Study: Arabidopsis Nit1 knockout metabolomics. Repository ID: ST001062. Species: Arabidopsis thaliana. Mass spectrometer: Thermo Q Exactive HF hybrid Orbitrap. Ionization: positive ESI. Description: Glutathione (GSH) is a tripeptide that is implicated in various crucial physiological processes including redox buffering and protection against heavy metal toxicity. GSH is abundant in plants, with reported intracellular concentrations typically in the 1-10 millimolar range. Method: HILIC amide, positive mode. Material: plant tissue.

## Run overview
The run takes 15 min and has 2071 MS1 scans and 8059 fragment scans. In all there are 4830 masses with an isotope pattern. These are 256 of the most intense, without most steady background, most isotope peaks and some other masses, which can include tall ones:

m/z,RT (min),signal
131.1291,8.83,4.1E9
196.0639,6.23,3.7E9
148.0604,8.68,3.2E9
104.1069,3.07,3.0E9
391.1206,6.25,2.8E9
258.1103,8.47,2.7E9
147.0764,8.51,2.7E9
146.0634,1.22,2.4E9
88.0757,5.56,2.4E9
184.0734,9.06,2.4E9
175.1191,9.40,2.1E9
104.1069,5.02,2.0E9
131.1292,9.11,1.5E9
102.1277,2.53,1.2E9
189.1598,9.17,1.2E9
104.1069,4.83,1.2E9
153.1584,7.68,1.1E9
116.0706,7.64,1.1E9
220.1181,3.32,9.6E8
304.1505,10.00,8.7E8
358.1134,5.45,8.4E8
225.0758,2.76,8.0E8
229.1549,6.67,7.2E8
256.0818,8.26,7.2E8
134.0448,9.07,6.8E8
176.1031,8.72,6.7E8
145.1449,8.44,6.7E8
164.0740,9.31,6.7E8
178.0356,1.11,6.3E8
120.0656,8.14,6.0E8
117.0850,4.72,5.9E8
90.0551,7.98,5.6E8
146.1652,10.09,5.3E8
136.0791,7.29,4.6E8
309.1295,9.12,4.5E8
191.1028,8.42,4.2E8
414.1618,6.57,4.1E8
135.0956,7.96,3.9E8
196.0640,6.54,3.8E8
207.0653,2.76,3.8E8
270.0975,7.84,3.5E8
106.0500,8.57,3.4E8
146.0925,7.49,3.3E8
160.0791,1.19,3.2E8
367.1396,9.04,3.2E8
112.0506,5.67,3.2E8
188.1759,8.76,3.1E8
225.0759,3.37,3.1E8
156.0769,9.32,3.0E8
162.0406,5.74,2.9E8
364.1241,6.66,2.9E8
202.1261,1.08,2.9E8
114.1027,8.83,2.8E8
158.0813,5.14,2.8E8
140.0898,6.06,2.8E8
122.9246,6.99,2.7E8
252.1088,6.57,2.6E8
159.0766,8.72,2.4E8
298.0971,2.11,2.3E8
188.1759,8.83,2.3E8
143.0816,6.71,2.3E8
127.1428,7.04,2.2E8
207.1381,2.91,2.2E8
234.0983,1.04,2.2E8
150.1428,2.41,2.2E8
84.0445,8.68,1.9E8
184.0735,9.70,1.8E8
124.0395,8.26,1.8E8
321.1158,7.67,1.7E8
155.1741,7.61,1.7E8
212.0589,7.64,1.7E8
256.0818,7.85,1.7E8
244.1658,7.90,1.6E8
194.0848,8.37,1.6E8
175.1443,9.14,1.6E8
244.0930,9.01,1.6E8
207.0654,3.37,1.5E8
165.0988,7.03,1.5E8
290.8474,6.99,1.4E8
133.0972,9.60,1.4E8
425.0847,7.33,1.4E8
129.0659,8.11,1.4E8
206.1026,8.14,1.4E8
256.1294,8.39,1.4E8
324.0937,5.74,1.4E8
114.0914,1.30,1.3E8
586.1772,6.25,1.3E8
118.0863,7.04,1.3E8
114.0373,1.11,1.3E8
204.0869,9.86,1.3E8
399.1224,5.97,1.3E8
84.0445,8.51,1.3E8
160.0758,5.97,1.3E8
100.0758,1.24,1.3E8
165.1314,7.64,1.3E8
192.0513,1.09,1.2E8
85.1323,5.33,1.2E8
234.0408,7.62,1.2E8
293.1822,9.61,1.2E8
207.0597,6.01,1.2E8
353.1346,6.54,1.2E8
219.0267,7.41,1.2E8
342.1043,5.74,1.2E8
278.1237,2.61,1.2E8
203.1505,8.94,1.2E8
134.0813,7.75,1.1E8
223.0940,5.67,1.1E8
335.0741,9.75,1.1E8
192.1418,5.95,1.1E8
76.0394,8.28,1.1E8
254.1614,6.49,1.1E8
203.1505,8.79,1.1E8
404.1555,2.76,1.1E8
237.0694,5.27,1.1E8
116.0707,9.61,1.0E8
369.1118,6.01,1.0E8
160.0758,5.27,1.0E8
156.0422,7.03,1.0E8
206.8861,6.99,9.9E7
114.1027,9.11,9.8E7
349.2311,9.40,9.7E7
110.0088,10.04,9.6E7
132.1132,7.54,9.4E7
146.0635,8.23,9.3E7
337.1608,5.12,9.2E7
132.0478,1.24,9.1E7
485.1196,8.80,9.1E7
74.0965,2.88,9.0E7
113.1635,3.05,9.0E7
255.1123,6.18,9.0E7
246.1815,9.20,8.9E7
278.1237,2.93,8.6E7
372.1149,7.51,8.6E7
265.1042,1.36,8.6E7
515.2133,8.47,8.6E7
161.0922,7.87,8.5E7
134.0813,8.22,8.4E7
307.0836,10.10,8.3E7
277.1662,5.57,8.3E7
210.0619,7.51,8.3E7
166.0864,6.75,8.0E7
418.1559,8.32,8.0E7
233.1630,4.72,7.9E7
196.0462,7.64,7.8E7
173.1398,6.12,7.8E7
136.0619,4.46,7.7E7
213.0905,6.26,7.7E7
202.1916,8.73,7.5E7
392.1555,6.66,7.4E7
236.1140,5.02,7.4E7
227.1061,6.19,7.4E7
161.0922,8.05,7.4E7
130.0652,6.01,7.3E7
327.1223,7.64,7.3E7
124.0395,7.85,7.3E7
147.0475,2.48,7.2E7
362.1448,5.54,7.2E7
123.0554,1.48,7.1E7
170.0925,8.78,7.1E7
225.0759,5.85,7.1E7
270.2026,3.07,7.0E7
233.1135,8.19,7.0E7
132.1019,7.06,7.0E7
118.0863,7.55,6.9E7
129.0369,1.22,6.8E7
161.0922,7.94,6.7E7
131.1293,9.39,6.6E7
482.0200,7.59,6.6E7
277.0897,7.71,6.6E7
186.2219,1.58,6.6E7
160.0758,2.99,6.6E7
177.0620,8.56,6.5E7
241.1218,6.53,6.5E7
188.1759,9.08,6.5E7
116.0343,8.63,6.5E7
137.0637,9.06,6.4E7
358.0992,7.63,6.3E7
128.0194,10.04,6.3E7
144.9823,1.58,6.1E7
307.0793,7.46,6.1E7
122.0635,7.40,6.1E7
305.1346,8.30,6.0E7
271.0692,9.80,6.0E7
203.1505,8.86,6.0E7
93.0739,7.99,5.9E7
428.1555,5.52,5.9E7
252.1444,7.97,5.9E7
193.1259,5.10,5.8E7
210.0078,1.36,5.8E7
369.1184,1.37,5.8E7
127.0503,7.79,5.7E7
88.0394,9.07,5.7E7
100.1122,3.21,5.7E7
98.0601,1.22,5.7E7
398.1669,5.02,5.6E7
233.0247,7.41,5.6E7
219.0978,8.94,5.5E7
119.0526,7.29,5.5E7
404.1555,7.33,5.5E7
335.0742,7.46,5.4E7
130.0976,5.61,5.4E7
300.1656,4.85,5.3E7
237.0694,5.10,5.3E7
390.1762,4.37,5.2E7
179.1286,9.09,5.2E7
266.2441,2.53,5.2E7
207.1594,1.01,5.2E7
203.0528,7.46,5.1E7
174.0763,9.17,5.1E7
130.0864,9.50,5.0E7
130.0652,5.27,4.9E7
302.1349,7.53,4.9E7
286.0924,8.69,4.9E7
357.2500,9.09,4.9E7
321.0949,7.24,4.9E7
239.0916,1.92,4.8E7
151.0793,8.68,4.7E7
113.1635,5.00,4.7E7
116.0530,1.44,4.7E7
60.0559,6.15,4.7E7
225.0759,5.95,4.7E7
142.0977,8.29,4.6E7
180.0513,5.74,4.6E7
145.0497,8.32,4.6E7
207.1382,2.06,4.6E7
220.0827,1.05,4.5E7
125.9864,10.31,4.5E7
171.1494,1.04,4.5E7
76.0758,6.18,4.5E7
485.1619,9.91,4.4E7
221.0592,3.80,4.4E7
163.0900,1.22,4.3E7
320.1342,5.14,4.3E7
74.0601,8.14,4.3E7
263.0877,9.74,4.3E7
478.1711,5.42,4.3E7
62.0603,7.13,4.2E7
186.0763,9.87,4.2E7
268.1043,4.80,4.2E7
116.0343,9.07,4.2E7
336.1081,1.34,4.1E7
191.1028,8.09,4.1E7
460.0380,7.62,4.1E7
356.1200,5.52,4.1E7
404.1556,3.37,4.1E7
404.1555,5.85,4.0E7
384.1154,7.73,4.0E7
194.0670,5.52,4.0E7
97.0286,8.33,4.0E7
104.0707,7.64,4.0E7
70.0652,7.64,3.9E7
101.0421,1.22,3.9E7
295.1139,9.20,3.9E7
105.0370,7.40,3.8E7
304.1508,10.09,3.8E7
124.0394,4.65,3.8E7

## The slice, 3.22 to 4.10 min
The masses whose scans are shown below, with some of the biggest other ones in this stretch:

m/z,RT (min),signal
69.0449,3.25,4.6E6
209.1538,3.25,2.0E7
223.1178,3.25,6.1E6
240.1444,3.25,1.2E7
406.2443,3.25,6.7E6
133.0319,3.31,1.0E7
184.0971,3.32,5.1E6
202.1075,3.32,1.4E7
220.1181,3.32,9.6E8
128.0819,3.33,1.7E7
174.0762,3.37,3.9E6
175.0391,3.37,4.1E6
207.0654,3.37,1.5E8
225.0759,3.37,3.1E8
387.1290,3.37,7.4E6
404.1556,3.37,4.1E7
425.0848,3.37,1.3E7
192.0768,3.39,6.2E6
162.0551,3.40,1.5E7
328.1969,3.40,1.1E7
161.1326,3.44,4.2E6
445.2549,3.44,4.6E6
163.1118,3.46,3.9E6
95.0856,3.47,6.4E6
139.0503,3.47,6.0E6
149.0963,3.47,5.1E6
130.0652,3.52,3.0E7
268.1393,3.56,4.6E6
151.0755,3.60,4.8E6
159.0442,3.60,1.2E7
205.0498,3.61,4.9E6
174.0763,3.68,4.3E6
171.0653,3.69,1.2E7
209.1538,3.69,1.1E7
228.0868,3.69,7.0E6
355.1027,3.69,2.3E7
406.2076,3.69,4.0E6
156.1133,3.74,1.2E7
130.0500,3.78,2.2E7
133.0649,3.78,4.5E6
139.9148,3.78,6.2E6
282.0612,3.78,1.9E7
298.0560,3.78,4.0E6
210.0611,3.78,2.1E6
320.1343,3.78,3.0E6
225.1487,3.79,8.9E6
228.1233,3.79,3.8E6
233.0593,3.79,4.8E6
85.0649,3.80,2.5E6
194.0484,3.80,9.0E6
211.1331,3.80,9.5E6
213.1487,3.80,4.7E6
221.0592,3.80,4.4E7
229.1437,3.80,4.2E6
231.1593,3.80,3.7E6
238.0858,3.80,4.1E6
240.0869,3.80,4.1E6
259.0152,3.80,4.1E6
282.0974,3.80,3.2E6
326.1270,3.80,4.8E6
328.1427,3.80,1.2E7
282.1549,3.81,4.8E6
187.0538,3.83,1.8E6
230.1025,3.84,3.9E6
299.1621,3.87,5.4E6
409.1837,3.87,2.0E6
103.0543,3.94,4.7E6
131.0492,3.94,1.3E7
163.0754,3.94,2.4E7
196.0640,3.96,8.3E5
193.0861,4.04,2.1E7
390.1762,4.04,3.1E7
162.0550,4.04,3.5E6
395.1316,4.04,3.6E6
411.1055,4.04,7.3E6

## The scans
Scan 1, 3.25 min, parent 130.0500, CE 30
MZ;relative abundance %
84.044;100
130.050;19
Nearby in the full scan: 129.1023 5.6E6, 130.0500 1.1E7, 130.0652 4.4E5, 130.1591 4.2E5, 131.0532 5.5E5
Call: C5H8NO3+; most likely C5H7NO3 as [M+H]+. No structure assigned.
Fragment ions:
m/z 84.044 C4H6NO+ (loss of CH2O2)
m/z 130.050 precursor
Possible structures for C5H7NO3 [M+H]+ (probability):
Pyroglutamic acid, O=C1CCC(C(=O)O)N1 30%
2-methylidene-1,3-oxazolidine-4-carboxylic acid, C=C1NC(C(=O)O)CO1 4%
none of these 66%

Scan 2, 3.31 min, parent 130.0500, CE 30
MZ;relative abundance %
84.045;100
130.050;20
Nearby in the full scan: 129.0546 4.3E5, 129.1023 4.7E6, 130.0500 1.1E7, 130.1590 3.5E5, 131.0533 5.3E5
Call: Composition C5H8NO3+; not identified further. A better scan would help confirm this.
Fragment ions:
m/z 84.045 C4H6NO+ (loss of CH2O2)
m/z 130.050 precursor
Possible structures for C5H7NO3 [M+H]+ (probability):
Pyroglutamic acid, O=C1CCC(C(=O)O)N1 32%
(3-methyl-4-oxoazetidin-2-yl) formate, CC1C(=O)NC1OC=O 5%
none of these 63%

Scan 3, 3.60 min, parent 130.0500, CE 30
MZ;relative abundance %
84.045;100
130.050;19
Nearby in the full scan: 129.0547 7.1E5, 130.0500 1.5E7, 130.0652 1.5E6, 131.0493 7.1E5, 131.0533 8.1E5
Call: Composition C5H8NO3+; not identified further. A better scan would help confirm this.
Fragment ions:
m/z 84.045 C4H6NO+ (loss of CH2O2)
m/z 130.050 precursor
Possible structures for C5H7NO3 [M+H]+ (probability):
Pyroglutamic acid, O=C1CCC(C(=O)O)N1 27%
2-methylidene-1,3-oxazolidine-4-carboxylic acid, C=C1NC(C(=O)O)CO1 4%
6-oxa-1-azabicyclo[3.1.0]hexane-2-carboxylic acid, O=C(O)C1CCC2ON21 3%
none of these 66%

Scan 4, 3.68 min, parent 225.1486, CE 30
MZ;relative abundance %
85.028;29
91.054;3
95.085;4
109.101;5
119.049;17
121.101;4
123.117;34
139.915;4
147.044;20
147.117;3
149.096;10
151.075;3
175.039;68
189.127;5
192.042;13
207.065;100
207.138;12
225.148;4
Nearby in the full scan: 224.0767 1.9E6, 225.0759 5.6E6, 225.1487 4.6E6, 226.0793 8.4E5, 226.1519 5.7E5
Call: C13H21O3+; most likely C13H20O3 as [M+H]+. No structure assigned. Some main peaks are unassigned, so the spectrum may be mixed. The spectrum may be mixed.

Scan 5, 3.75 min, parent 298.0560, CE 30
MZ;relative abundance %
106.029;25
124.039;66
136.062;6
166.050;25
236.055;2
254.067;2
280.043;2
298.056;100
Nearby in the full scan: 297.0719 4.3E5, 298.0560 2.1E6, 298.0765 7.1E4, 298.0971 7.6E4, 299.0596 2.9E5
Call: Best ion formula, uncertain: C12H12NO8+.
Fragment ions:
m/z 106.029 C6H4NO+ (loss of C6H8O7)
m/z 124.039 C6H6NO2+ (loss of C6H6O6)
m/z 166.050 C8H8NO3+ (loss of C4H4O5)
m/z 298.056 precursor

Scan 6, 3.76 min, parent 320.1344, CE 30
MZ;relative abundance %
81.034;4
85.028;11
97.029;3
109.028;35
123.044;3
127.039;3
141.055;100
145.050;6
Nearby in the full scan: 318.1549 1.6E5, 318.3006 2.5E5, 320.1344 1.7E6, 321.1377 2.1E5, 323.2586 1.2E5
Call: Composition C13H22NO8+; not identified further.
Fragment ions:
m/z 85.028 C4H5O2+
m/z 109.028 C6H5O2+
m/z 141.055 C7H9O3+ (loss of C6H13NO5)
m/z 145.050 C6H9O4+ (loss of C7H13NO4)

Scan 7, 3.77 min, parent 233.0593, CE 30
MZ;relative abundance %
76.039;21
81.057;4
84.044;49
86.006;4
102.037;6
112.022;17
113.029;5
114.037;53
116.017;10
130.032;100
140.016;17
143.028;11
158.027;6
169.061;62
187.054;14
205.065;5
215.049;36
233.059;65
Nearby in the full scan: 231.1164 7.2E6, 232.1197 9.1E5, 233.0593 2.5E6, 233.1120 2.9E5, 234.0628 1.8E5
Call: Composition C8H13N2O4S+; not identified further. Likely class: Carboxylic acids and derivatives.
Fragment ions:
m/z 76.039 C2H6NO2+ (loss of C6H7NO2S)
m/z 84.044 C4H6NO+ (loss of C4H7NO3S)
m/z 86.006 C3H4NS+ (loss of C5H9NO4)
m/z 102.037 C4H8NS+ (loss of C4H5NO4)
m/z 112.022 C5H6NS+ (loss of C3H7NO4)
m/z 114.037 C5H8NS+ (loss of C3H5NO4)
m/z 116.017 C4H6NOS+ (loss of C4H7NO3)
m/z 130.032 C5H8NOS+ (loss of C3H5NO3)
m/z 140.016 C6H6NOS+ (loss of C2H7NO3)
m/z 143.028 C5H7N2OS+ (loss of C3H6O3)
m/z 158.027 C6H8NO2S+ (loss of C2H5NO2)
m/z 169.061 C7H9N2O3+ (loss of CH4OS)
m/z 187.054 C7H11N2O2S+ (loss of CH2O2)
m/z 205.065 C7H13N2O3S+ (loss of CO)
m/z 215.049 C8H11N2O3S+ (loss of H2O)
m/z 233.059 precursor

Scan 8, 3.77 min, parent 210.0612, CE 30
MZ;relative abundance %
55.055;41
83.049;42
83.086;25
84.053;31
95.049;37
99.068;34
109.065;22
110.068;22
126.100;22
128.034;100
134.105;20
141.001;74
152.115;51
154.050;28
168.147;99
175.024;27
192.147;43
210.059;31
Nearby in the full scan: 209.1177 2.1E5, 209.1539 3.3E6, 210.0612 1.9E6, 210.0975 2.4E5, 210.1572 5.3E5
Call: Losses from the precursor: H2O + NH3 to 175.024. No formula scored well. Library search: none.

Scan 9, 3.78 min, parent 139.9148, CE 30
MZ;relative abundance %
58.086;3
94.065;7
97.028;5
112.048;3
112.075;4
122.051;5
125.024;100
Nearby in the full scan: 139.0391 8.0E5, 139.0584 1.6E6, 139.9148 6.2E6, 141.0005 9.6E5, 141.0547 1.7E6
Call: No formula scored well. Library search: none.

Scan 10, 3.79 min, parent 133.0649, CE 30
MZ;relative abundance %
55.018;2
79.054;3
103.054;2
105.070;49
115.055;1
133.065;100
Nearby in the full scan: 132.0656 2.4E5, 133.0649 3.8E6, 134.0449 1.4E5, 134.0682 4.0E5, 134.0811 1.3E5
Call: Composition C9H9O+; not identified further. May be an in-source fragment.
Fragment ions:
m/z 55.018 C3H3O+ (loss of C6H6)
m/z 79.054 C6H7+ (loss of C3H2O)
m/z 105.070 C8H9+ (loss of CO)
m/z 133.065 precursor

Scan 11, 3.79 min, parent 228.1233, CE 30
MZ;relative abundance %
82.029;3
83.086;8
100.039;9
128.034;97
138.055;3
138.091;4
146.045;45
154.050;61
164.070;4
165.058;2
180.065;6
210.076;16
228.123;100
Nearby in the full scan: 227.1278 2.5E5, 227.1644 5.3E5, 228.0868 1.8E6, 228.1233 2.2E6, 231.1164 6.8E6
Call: Composition C11H18NO4+; not identified further.
Fragment ions:
m/z 83.086 C6H11+ (loss of C5H7NO4)
m/z 100.039 C4H6NO2+ (loss of C7H12O2)
m/z 128.034 C5H6NO3+ (loss of C6H12O)
m/z 138.091 C8H12NO+ (loss of C3H6O3)
m/z 146.045 C5H8NO4+ (loss of C6H10)
m/z 154.050 C7H8NO3+ (loss of C4H10O)
m/z 164.070 C9H10NO2+
m/z 180.065 C9H10NO3+
m/z 228.123 precursor

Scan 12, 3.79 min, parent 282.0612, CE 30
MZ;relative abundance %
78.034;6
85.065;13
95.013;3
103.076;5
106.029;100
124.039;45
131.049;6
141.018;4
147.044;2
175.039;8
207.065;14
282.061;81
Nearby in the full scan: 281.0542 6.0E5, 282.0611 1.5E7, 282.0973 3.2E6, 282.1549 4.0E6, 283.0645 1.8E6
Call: Best ion formula, uncertain: C12H12NO7+.
Fragment ions:
m/z 78.034 C5H4N+
m/z 106.029 C6H4NO+ (loss of C6H8O6)
m/z 124.039 C6H6NO2+ (loss of C6H6O5)
m/z 131.049 C9H7O+ (loss of C3H5NO6)
m/z 141.018 C6H5O4+ (loss of C6H7NO3)
m/z 175.039 C10H7O3+ (loss of C2H5NO4)
m/z 207.065 C11H11O4+ (loss of CHNO3)
m/z 282.061 precursor
Possible structures for C12H11NO7 [M+H]+ (probability):
O=C1OC(C(O)COC(=O)c2cccnc2)C(O)=C1O 17%
O=C1OC(C(O)CO)C(OC(=O)c2cccnc2)=C1O 14%
none of these 69%

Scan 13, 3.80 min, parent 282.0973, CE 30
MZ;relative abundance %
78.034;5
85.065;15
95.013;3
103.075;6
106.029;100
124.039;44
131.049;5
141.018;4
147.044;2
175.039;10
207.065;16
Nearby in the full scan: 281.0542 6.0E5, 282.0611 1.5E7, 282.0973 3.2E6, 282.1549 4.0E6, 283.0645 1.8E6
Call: Tentatively COc1cc(C=CC(=O)NCC(=O)O)cc(OC)c1O or a related isomer (C13H15NO6, [M+H]+). The spectrum may be mixed.
Fragment ions:
m/z 78.034 C5H4N+
m/z 85.065 C5H9O+ (loss of C8H7NO5)
m/z 103.075 C5H11O2+ (loss of C8H5NO4)
m/z 106.029 C6H4NO+ (loss of C7H12O5)
m/z 124.039 C6H6NO2+ (loss of C7H10O4)
m/z 131.049 C9H7O+ (loss of C4H9NO5)
m/z 141.018 C6H5O4+ (loss of C7H11NO2)
m/z 175.039 C10H7O3+ (loss of C3H9NO3)
m/z 207.065 C11H11O4+ (loss of C2H5NO2)
Possible structures for C13H15NO6 [M+H]+ (probability):
COc1cc(C=CC(=O)NCC(=O)O)cc(OC)c1O 41%
COc1cc(C=CC(=O)O)cc(OC)c1OC(=O)CN (in silico) 7%
none of these 52%

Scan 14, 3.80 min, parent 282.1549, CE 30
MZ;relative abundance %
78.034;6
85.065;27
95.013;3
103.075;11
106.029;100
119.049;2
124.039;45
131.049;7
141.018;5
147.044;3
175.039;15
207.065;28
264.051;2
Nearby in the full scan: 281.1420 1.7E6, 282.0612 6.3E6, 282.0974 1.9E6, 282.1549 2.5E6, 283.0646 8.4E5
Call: Composition C11H24NO7+; not identified further.
Fragment ions:
m/z 85.065 C5H9O+ (loss of C6H15NO6)
m/z 103.075 C5H11O2+ (loss of C6H13NO5)
m/z 131.049 C9H7O+
m/z 141.018 C6H5O4+

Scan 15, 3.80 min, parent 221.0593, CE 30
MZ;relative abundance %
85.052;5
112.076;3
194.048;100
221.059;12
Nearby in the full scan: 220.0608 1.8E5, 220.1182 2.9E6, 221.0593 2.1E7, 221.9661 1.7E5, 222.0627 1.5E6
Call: C7H13N2O4S+; most likely C7H12N2O4S as [M+H]+. No structure assigned.
Fragment ions:
m/z 194.048 C6H12NO4S+ (loss of HCN)
m/z 221.059 precursor
Possible structures for C7H12N2O4S [M+H]+ (probability):
N#CC1COCCN1CCS(=O)(=O)O (in silico) 16%
none of these 84%

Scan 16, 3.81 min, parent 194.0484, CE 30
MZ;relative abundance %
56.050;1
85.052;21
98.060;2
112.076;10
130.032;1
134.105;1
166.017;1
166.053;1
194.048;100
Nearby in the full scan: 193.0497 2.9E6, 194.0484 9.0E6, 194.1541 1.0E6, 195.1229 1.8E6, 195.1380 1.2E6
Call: Elutes with scan 15, which has this ion among its fragments, so it may be a piece formed before the scan. Without that clue: Best ion formula, uncertain: C6H12NO4S+. May be an in-source fragment.
Fragment ions:
m/z 56.050 C3H6N+ (loss of C3H6O4S)
m/z 98.060 C5H8NO+ (loss of CH4O3S)
m/z 112.076 C6H10NO+ (loss of H2O3S)
m/z 130.032 C5H8NOS+ (loss of CH2O2 + H2O)
m/z 166.053 C5H12NO3S+ (loss of CO)
m/z 194.048 precursor

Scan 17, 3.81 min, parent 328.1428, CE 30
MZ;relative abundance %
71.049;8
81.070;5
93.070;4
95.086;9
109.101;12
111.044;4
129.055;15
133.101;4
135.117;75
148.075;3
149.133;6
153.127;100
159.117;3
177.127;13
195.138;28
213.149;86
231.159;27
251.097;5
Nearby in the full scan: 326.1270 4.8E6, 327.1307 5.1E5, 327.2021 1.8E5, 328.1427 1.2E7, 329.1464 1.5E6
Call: C12H26NO7S+; most likely C12H22O7S as [M+NH4]+. No structure assigned.
Fragment ions:
m/z 71.049 C4H7O+
m/z 81.070 C6H9+
m/z 95.086 C7H11+
m/z 109.101 C8H13+
m/z 111.044 C6H7O2+
m/z 129.055 C6H9O3+
m/z 135.117 C10H15+
m/z 149.133 C11H17+
m/z 153.127 C10H17O+
m/z 177.127 C12H17O+
m/z 231.159 C12H23O4+ (loss of H3NO3S)

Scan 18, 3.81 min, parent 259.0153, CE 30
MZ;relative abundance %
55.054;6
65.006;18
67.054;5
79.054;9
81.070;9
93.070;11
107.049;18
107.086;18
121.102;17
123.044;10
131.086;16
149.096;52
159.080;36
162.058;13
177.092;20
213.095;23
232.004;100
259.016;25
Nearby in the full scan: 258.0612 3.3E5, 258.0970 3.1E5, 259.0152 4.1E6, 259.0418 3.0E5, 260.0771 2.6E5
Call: Comes out with scan 15, and together they fit one molecule, C7H12N2O4S, as [M+H]+ there and [M+K]+ here. That would make the ion C7H12KN2O4S+.

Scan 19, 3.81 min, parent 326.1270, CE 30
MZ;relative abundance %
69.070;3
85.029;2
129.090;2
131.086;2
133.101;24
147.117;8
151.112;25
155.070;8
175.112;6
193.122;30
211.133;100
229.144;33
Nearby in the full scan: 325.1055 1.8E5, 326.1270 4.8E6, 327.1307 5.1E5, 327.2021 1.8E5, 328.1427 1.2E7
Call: C12H24NO7S+; most likely C12H20O7S as [M+NH4]+. No structure assigned. Some main peaks are unassigned, so the spectrum may be mixed.

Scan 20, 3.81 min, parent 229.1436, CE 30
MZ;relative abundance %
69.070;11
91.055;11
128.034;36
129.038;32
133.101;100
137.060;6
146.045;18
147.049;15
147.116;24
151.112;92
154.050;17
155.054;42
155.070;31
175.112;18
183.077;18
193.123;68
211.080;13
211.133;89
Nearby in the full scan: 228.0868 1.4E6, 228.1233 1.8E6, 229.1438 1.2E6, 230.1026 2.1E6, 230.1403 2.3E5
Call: Appears at about the same time as scan 19, which has this ion among its fragments, so it may be a piece broken off in the ion source. From this scan alone: Composition C12H21O4+; not identified further.
Fragment ions:
m/z 69.070 C5H9+ (loss of C7H12O4)
m/z 91.055 C7H7+
m/z 133.101 C10H13+
m/z 147.116 C11H15+
m/z 151.112 C10H15O+ (loss of C2H6O3)
m/z 155.070 C8H11O3+ (loss of C4H10O)
m/z 175.112 C12H15O+ (loss of 3 H2O)
m/z 193.123 C12H17O2+ (loss of 2 H2O)
m/z 211.133 C12H19O3+ (loss of H2O)

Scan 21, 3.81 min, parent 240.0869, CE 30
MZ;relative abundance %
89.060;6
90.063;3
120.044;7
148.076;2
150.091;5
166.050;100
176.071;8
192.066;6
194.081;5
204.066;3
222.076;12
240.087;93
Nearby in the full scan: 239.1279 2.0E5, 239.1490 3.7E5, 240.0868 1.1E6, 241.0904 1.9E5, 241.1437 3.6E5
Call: C11H14NO5+; most likely C11H13NO5 as [M+H]+. No structure assigned.
Fragment ions:
m/z 89.060 C4H9O2+ (loss of C7H5NO3)
m/z 120.044 C7H6NO+ (loss of C4H8O4)
m/z 150.091 C9H12NO+ (loss of C2H2O4)
m/z 166.050 C8H8NO3+ (loss of C3H6O2)
m/z 176.071 C10H10NO2+ (loss of CH2O2 + H2O)
m/z 192.066 C10H10NO3+ (loss of CH4O2)
m/z 194.081 C10H12NO3+ (loss of CH2O2)
m/z 222.076 C11H12NO4+ (loss of H2O)
m/z 240.087 precursor

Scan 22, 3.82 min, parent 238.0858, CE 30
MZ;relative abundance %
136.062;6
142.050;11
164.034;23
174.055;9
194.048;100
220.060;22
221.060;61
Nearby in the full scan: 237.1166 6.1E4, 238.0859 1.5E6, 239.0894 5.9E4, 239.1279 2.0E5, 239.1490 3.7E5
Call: Comes out with scan 15, and the two masses fit one molecule, C7H12N2O4S, as [M+H]+ there and [M+NH4]+ here. So this ion is probably C7H16N3O4S+.
Fragment ions:
m/z 142.050 C6H8NO3+
m/z 194.048 C6H12NO4S+ (loss of CH4N2)
m/z 221.060 C7H13N2O4S+ (loss of NH3)

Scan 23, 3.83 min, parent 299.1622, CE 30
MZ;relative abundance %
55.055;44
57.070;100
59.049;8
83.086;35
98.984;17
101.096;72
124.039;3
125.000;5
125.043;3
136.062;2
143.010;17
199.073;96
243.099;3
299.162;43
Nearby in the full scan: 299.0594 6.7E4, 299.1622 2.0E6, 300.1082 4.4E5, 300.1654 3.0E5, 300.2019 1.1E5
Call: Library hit: Bis(2-butoxyethyl) hydrogen phosphate; C12H27O6P; [M+H]+; CCCCOCCOP(=O)(O)OCCOCCCC.
Fragment ions:
m/z 55.055 C4H7+
m/z 57.070 C4H9+ (*CCCC)
m/z 59.049 C3H7O+
m/z 83.086 C6H11+
m/z 98.984 H4O4P+
m/z 101.096 C6H13O+ (*CCOCCCC)
m/z 143.010 C2H8O5P+ (loss of C10H20O)
m/z 199.073 C6H16O5P+ (*OP(=O)(O)OCCOCCCC)
m/z 299.162 precursor

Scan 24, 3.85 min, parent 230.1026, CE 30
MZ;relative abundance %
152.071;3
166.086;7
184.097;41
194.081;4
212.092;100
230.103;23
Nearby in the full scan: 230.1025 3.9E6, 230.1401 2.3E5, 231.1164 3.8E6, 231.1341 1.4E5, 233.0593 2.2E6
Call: Likely 1-(4-carboxybutanoyl)pyrrolidine-2-carboxylic acid, O=C(O)CCCC(=O)N1CCCC1C(=O)O (C10H15NO5, [M+H]+).
Fragment ions:
m/z 166.086 C9H12NO2+ (loss of CH2O2 + H2O)
m/z 184.097 C9H14NO3+ (loss of CH2O2)
m/z 194.081 C10H12NO3+ (loss of 2 H2O)
m/z 212.092 C10H14NO4+ (loss of H2O)
m/z 230.103 precursor
Possible structures for C10H15NO5 [M+H]+ (probability):
1-(4-carboxybutanoyl)pyrrolidine-2-carboxylic acid, O=C(O)CCCC(=O)N1CCCC1C(=O)O 70%
1-[(3R)-3-carboxybutanoyl]pyrrolidine-2-carboxylic acid, CC(CC(=O)N1CCCC1C(=O)O)C(=O)O 3%
none of these 27%

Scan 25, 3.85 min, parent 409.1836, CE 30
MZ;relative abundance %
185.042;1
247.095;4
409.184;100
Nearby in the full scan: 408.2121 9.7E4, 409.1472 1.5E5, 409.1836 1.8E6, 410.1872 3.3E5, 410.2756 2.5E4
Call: C19H30NaO8+; most likely C19H30O8 as [M+Na]+. No structure assigned.
Fragment ions:
m/z 185.042 C6H10NaO5+
m/z 247.095 C12H16NaO4+ (loss of C7H14O4)
m/z 409.184 precursor

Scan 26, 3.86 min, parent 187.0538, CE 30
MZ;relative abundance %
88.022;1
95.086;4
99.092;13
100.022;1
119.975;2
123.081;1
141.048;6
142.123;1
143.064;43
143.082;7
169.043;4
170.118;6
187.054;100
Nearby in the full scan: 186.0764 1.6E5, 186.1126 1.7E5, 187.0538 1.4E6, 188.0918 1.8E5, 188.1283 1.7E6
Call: C7H11N2O2S+; most likely C7H10N2O2S as [M+H]+. No structure assigned.
Fragment ions:
m/z 95.086 C7H11+ (loss of N2O2S)
m/z 99.092 C5H11N2+ (loss of C2O2S)
m/z 141.048 C6H9N2S+ (loss of CH2O2)
m/z 143.064 C6H11N2S+ (loss of CO2)
m/z 143.082 C6H11N2O2+ (loss of CS)
m/z 169.043 C7H9N2OS+ (loss of H2O)
m/z 187.054 precursor

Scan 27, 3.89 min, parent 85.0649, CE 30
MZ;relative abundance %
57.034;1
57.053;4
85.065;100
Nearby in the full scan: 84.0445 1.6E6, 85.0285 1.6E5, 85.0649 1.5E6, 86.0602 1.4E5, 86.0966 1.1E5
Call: Best ion formula, uncertain: C5H9O+. May be an in-source fragment.

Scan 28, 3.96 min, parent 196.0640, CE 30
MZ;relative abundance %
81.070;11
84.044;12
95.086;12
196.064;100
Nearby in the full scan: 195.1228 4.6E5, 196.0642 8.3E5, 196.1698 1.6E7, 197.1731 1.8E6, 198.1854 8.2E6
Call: Best ion formula, uncertain: C6H14NO4S+. A better scan would help confirm this. The spectrum may be mixed.
Fragment ions:
m/z 81.070 C6H9+
m/z 84.044 C4H6NO+
m/z 196.064 precursor

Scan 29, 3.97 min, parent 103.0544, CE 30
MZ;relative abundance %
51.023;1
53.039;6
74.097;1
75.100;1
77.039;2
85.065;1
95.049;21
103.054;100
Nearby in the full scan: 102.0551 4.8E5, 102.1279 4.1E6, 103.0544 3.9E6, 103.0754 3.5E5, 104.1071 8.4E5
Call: Composition C8H7+; not identified further.

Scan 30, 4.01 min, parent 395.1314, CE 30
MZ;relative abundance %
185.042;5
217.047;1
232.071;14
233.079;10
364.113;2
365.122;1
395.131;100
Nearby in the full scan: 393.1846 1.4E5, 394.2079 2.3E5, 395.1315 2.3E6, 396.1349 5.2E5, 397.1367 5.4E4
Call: [M+Na]+ of Syringin (C17H24O9); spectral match. OC1C(O)C(CO)OC(Oc2c(OC)cc(C=CCO)cc2OC)C1O Isomers are not excluded.
Fragment ions:
m/z 185.042 C6H10NaO5+
m/z 217.047 C10H10NaO4+ (loss of C7H14O5)
m/z 232.071 C11H13NaO4+•
m/z 233.079 C11H14NaO4+ (loss of C6H10O5)
m/z 364.113 C16H21NaO8+•
m/z 365.122 C16H22NaO8+ (loss of CH2O)
m/z 395.131 precursor

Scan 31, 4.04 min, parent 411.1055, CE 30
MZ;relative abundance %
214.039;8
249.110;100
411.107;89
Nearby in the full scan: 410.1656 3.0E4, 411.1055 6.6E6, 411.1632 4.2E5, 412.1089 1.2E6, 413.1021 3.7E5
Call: Comes out with scan 30, and the two masses fit one molecule, C17H24O9, as [M+Na]+ there and [M+K]+ here. From this scan alone: Best ion formula, uncertain: C20H20NaO8+. A better scan would help confirm this.

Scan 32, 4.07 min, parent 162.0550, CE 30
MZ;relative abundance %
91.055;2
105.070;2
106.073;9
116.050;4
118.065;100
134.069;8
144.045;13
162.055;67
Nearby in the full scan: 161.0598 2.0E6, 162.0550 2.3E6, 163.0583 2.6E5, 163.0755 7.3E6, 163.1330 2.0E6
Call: Level 2: Indole-3-carboxylic acid | C9H7NO2 | [M+H]+ | O=C(O)c1c[nH]c2ccccc12.
Fragment ions:
m/z 91.055 C7H7+ (loss of C2HNO2)
m/z 116.050 C8H6N+ (loss of CH2O2)
m/z 118.065 C8H8N+ (loss of CO2)
m/z 144.045 C9H6NO+ (loss of H2O)
m/z 162.055 precursor

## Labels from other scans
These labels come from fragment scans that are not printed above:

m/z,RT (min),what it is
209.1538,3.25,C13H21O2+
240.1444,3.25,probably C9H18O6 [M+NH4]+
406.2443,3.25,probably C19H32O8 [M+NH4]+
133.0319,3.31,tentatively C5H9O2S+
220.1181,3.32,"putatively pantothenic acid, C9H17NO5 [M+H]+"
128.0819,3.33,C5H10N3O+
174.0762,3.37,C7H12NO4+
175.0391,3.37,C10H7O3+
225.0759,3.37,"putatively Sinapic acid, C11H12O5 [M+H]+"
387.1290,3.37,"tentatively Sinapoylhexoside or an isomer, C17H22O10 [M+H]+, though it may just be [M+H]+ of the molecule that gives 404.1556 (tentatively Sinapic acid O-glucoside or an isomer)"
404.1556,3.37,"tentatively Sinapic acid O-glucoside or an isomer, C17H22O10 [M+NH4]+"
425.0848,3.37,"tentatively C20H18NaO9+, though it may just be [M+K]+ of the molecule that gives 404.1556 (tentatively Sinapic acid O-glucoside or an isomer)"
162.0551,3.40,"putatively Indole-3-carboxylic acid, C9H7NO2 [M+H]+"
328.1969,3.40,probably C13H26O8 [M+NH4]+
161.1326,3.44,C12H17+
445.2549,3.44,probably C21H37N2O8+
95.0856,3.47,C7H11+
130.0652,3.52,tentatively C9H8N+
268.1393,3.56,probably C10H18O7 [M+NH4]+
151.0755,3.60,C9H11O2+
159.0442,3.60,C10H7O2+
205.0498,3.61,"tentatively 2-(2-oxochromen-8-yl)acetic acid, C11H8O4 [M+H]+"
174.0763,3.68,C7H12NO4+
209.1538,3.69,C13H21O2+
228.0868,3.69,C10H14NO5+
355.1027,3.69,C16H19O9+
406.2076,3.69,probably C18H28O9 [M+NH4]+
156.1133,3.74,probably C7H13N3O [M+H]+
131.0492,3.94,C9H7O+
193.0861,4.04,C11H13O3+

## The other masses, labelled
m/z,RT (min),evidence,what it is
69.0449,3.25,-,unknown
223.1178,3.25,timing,probably [M+H]+ of the molecule that gives 240.1444 (C9H18O6)
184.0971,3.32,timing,probably [M+H-2H2O]+ of the molecule that gives 220.1181 (putatively pantothenic acid)
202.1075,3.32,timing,probably [M+H-H2O]+ of the molecule that gives 220.1181 (putatively pantothenic acid)
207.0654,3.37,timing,probably [M+H-H2O]+ of the molecule that gives 225.0759 (putatively Sinapic acid)
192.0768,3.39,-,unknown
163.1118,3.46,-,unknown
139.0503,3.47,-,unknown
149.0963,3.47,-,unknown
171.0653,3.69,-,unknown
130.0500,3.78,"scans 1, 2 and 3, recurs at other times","probably C5H7NO3 [M+H]+ (perhaps background, or a peak's tail)"
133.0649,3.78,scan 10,C9H9O+
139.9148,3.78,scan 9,unknown
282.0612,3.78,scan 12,tentatively C12H12NO7+
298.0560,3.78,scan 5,tentatively C12H12NO8+
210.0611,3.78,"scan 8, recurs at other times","unknown (perhaps background, or a peak's tail)"
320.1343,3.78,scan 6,C13H22NO8+
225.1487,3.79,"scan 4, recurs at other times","probably C13H20O3 [M+H]+ (the spectrum may be mixed) (perhaps background, or a peak's tail)"
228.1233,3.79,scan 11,C11H18NO4+
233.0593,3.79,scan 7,C8H13N2O4S+
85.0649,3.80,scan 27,tentatively C5H9O+
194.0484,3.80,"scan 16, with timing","C6H12NO4S+, probably an in-source fragment of the molecule that gives 221.0592 (C7H12N2O4S)"
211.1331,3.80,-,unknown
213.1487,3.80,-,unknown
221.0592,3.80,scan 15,probably C7H12N2O4S [M+H]+
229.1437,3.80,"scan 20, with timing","C12H21O4+, probably an in-source fragment of the molecule that gives 326.1270 (C12H20O7S)"
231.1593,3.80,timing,probably an in-source fragment of the molecule that gives 328.1427 (C12H22O7S)
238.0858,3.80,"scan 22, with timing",probably [M+NH4]+ of the molecule that gives 221.0592 (C7H12N2O4S)
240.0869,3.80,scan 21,probably C11H13NO5 [M+H]+
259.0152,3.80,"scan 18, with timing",probably [M+K]+ of the molecule that gives 221.0592 (C7H12N2O4S)
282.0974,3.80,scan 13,"tentatively COc1cc(C=CC(=O)NCC(=O)O)cc(OC)c1O or an isomer, C13H15NO6 [M+H]+ (the spectrum may be mixed)"
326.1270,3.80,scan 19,probably C12H20O7S [M+NH4]+ (the spectrum may be mixed)
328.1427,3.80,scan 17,probably C12H22O7S [M+NH4]+
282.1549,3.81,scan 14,C11H24NO7+
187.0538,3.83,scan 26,probably C7H10N2O2S [M+H]+
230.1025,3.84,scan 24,"likely 1-(4-carboxybutanoyl)pyrrolidine-2-carboxylic acid, C10H15NO5 [M+H]+"
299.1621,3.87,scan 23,"putatively Bis(2-butoxyethyl) hydrogen phosphate, C12H27O6P [M+H]+, usually a lab contaminant"
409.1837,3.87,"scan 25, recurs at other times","probably C19H30O8 [M+Na]+ (perhaps background, or a peak's tail)"
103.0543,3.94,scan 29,probably C8H7+
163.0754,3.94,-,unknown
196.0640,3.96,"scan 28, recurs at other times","tentatively C6H14NO4S+ (the spectrum may be mixed) (perhaps background, or a peak's tail)"
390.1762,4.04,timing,probably [M+NH4]+ of the molecule that gives 395.1316 (putatively Syringin or an isomer)
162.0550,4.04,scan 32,"putatively Indole-3-carboxylic acid, C9H7NO2 [M+H]+"
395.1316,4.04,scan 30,"putatively Syringin or an isomer, C17H24O9 [M+Na]+"
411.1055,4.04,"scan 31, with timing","tentatively C20H20NaO8+, though it may just be [M+K]+ of the molecule that gives 395.1316 (putatively Syringin or an isomer)"

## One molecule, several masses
- At 3.25 min, 2 masses probably come from one molecule, C9H18O6: 240.1444 [M+NH4]+ and 223.1178 [M+H]+.
- At 3.32 min, 3 masses probably come from one molecule, putatively pantothenic acid (C9H17NO5): 220.1181 [M+H]+, 202.1075 [M+H-H2O]+ and 184.0971 [M+H-2H2O]+.
- At 3.37 min, 2 masses probably come from one molecule, putatively Sinapic acid (C11H12O5): 225.0759 [M+H]+ and 207.0654 [M+H-H2O]+.
- At 3.80 min, 4 masses probably come from one molecule, C7H12N2O4S: 221.0592 [M+H]+, 238.0858 [M+NH4]+, 259.0152 [M+K]+ and 194.0484 fragment.
- At 3.80 min, 2 masses probably come from one molecule, C12H22O7S: 328.1427 [M+NH4]+ and 231.1593 fragment.
- At 3.80 min, 2 masses probably come from one molecule, C12H20O7S: 326.1270 [M+NH4]+ and 229.1437 fragment.
- At 4.04 min, 2 masses probably come from one molecule, putatively Syringin or an isomer (C17H24O9): 395.1316 [M+Na]+ and 390.1762 [M+NH4]+.